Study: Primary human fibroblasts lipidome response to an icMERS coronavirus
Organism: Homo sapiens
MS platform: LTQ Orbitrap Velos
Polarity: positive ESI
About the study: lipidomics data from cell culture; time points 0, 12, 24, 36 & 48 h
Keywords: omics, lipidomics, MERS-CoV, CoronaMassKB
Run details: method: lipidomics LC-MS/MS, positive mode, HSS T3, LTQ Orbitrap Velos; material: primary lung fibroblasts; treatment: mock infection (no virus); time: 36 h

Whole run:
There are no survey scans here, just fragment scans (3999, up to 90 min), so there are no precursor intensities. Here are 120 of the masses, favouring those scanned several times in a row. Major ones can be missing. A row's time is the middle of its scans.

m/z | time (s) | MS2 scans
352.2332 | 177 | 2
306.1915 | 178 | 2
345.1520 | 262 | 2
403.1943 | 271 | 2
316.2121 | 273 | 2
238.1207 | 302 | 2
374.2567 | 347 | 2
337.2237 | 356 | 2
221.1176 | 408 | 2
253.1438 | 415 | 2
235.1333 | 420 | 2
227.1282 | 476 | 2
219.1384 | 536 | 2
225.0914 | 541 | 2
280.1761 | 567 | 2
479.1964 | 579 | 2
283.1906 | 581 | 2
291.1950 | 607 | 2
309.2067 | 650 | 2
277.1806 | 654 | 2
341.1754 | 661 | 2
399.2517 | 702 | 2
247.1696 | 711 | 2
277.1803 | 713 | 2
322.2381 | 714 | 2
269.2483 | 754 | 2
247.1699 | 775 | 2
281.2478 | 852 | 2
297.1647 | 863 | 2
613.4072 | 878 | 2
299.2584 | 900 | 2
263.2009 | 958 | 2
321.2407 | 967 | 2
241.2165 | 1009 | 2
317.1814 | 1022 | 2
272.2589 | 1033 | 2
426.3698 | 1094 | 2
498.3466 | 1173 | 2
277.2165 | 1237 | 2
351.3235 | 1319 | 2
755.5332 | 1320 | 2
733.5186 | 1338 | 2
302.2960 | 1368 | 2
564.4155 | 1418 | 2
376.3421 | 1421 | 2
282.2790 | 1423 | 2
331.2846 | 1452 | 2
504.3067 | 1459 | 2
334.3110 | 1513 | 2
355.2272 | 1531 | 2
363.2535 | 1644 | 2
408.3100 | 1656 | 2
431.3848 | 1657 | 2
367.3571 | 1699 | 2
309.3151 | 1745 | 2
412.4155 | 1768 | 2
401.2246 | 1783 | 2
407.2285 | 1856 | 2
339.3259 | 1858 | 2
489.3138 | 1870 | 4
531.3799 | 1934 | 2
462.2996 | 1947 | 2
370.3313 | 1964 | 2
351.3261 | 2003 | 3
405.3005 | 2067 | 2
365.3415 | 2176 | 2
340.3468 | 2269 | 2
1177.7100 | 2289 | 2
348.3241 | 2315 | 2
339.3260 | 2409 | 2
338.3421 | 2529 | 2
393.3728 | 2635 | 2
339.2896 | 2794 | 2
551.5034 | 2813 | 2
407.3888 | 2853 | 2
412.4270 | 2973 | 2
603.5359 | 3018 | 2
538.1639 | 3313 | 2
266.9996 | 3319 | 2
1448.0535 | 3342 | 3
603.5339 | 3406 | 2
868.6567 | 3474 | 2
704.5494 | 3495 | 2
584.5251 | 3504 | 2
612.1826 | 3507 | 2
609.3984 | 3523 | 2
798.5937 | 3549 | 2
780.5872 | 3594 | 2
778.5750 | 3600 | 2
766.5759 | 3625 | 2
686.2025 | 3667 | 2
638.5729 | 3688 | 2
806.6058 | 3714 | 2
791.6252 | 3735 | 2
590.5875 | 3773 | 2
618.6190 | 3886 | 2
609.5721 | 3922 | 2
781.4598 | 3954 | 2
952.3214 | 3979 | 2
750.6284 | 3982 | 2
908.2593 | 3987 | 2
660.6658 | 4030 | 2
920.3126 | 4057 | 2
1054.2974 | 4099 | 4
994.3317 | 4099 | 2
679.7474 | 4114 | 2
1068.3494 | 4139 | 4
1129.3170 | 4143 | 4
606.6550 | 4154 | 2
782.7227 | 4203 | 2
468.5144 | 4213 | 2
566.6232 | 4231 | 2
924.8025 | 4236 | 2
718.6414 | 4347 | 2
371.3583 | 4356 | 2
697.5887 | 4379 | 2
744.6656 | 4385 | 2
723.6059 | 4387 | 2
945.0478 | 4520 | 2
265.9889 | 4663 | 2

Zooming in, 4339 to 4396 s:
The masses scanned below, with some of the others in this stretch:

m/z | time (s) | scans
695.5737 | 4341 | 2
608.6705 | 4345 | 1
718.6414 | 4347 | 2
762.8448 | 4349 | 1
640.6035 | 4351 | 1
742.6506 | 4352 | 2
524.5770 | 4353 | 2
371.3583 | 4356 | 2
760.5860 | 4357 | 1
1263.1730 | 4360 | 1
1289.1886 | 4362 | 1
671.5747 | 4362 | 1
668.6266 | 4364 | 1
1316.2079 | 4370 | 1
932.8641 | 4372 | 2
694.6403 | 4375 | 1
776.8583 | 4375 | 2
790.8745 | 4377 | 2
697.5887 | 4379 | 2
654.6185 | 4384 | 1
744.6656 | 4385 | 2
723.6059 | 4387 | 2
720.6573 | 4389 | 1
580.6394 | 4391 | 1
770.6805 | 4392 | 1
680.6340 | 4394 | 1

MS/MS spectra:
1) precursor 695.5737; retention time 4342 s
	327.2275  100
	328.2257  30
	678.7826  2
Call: Tentative composition C44H75N2O4+.
Annotated peaks: 327.2275 C17H31N2O4+

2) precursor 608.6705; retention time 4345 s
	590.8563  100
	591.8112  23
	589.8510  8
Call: Tentative composition C41H86NO+. This scan alone may not settle the call.

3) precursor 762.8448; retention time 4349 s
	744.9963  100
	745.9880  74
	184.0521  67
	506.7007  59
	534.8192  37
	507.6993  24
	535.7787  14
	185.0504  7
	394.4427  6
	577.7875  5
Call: Tentative composition C52H108NO+. This scan alone may not settle the call.

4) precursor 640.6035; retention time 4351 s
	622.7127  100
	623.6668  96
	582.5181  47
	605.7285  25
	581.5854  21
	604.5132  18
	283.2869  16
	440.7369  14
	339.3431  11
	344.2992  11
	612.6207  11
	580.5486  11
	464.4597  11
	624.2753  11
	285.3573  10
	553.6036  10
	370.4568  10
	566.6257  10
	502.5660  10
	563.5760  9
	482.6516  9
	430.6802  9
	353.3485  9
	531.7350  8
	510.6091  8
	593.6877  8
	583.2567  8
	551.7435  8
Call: Tentative composition C43H78NO2+. This scan alone may not settle the call.

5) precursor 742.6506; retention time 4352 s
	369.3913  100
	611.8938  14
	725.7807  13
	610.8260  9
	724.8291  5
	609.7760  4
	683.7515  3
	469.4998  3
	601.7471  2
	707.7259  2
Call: Tentative composition C51H84NO2+. This scan alone may not settle the call. Some main peaks are unassigned, so the spectrum may be mixed.

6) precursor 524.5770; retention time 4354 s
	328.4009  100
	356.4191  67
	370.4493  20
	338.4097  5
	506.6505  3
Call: Composition C35H74NO+; not identified further. This scan alone may not settle the call. Some main peaks are unassigned, so the spectrum may be mixed.

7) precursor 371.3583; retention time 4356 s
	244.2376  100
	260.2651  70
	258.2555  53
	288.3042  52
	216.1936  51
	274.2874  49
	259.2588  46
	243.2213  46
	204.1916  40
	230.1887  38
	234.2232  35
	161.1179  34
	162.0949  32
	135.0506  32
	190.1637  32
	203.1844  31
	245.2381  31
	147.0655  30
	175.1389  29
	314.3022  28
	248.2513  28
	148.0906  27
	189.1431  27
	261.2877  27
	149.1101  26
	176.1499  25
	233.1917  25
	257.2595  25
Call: By mass alone: 161.1179 C8H17O3+, 147.0655 C6H11O4+.

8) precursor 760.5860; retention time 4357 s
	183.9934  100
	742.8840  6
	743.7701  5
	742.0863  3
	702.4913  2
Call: Composition C42H83NO8P+; not identified further. This scan alone may not settle the call.

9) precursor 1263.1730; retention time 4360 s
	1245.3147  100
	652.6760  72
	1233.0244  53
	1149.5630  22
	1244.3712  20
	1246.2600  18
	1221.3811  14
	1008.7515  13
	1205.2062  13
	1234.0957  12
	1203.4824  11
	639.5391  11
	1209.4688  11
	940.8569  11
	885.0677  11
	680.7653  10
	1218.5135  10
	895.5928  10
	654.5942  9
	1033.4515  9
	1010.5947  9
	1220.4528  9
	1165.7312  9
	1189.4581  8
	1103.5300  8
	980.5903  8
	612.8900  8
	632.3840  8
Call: Tentative composition C86H152NO4+. Another ion of the same compound would help confirm this.

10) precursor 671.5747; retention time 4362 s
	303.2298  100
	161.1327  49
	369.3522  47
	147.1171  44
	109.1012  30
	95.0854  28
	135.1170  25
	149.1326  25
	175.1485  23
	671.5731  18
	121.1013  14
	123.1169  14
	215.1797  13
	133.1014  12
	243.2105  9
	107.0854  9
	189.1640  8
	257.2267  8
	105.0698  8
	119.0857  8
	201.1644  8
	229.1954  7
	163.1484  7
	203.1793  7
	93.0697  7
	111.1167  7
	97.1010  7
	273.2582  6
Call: Tentatively the lipid CE 18:2 (C45H76O2, [M+Na]+).
Annotated peaks: 93.0697 C7H9+; 95.0854 C7H11+; 97.1010 C7H13+; 105.0698 C8H9+; 107.0854 C8H11+; 109.1012 C8H13+; 111.1167 C8H15+; 119.0857 C9H11+; 121.1013 C9H13+; 123.1169 C9H15+; 133.1014 C10H13+; 135.1170 C10H15+; 147.1171 C11H15+; 149.1326 C11H17+; 161.1327 C12H17+; 163.1484 C12H19+; 175.1485 C13H19+; 189.1640 C14H21+; 201.1644 C15H21+; 203.1793 C15H23+; 215.1797 C16H23+; 229.1954 C17H25+; 243.2105 C18H27+; 257.2267 C19H29+; 273.2582 C20H33+; 303.2298 C18H32NaO2+; 369.3522 C27H45+; 671.5731 C45H76NaO2+ (precursor)

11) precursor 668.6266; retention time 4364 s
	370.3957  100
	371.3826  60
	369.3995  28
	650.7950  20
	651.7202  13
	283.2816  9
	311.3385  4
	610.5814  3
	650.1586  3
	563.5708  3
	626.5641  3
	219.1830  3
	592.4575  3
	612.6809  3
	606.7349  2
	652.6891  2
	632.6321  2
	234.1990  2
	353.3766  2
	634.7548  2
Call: Tentative composition C45H80NO2+. The selected precursor is its M+2 isotope peak.

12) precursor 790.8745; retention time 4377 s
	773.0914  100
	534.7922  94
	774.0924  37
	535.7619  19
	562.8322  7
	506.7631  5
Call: Tentative composition C54H112NO+. This scan alone may not settle the call.

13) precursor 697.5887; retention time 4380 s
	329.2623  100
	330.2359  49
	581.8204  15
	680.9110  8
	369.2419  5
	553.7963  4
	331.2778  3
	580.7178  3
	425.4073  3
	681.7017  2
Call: Composition C47H78NaO2+; not identified further. This scan alone may not settle the call. Some main peaks are unassigned, so the spectrum may be mixed.

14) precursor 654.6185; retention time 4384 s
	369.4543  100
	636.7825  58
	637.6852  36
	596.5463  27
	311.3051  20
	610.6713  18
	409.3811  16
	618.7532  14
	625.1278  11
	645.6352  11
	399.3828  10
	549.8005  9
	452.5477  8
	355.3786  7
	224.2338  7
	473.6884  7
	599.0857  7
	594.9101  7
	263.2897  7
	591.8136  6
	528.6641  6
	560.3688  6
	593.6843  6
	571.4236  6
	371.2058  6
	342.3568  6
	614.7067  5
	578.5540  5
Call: Tentative composition C44H80NO2+. This scan alone may not settle the call.

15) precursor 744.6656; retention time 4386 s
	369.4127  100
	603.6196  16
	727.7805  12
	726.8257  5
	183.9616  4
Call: Tentative composition C51H86NO2+.

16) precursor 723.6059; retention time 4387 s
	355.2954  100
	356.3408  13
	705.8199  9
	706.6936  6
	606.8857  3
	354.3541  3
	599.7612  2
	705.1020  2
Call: Tentative composition C49H80NaO2+. This scan alone may not settle the call.

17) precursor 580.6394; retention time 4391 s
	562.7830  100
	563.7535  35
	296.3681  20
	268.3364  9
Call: Composition C39H82NO+; not identified further. This scan alone may not settle the call.

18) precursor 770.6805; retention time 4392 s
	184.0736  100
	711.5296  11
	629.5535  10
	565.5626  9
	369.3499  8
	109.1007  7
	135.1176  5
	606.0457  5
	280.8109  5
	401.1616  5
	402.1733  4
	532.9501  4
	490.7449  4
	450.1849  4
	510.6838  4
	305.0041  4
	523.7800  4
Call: By mass alone: 135.1176 C10H15+, 109.1007 C8H13+.

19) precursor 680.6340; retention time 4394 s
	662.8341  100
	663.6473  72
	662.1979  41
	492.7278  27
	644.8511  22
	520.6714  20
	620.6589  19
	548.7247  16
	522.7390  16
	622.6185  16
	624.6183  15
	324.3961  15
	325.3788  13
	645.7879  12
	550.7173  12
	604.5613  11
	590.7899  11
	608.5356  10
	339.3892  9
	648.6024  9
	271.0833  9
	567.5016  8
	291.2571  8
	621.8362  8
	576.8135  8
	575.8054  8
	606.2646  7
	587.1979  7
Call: Reads as inorganic or metal-containing ion.

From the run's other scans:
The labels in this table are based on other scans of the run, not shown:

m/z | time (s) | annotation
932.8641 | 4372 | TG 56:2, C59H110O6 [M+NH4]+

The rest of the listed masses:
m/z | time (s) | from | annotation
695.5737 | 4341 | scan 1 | tentatively C44H75N2O4+
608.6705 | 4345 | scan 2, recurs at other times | tentatively C41H86NO+ (perhaps background, or a peak's tail)
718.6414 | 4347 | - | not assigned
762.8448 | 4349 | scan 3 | tentatively C52H108NO+
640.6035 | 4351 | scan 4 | tentatively C43H78NO2+
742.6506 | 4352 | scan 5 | tentatively C51H84NO2+ (the spectrum may be mixed)
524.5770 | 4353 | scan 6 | probably C35H74NO+ (the spectrum may be mixed)
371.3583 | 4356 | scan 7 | not assigned
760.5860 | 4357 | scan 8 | probably C42H83NO8P+
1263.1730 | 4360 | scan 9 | tentatively C86H152NO4+
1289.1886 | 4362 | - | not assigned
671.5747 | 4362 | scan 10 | tentatively CE 18:2, C45H76O2 [M+Na]+
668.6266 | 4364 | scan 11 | perhaps an isotope peak of C45H80NO2+
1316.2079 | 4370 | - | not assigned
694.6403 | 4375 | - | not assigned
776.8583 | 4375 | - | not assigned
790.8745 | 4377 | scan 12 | tentatively C54H112NO+
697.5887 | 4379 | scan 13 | probably C47H78NaO2+ (the spectrum may be mixed)
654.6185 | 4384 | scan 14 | tentatively C44H80NO2+
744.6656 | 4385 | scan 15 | tentatively C51H86NO2+
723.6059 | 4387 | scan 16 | tentatively C49H80NaO2+
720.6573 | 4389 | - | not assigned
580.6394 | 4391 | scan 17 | probably C39H82NO+
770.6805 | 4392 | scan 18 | not assigned
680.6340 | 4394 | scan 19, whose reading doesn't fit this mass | not assigned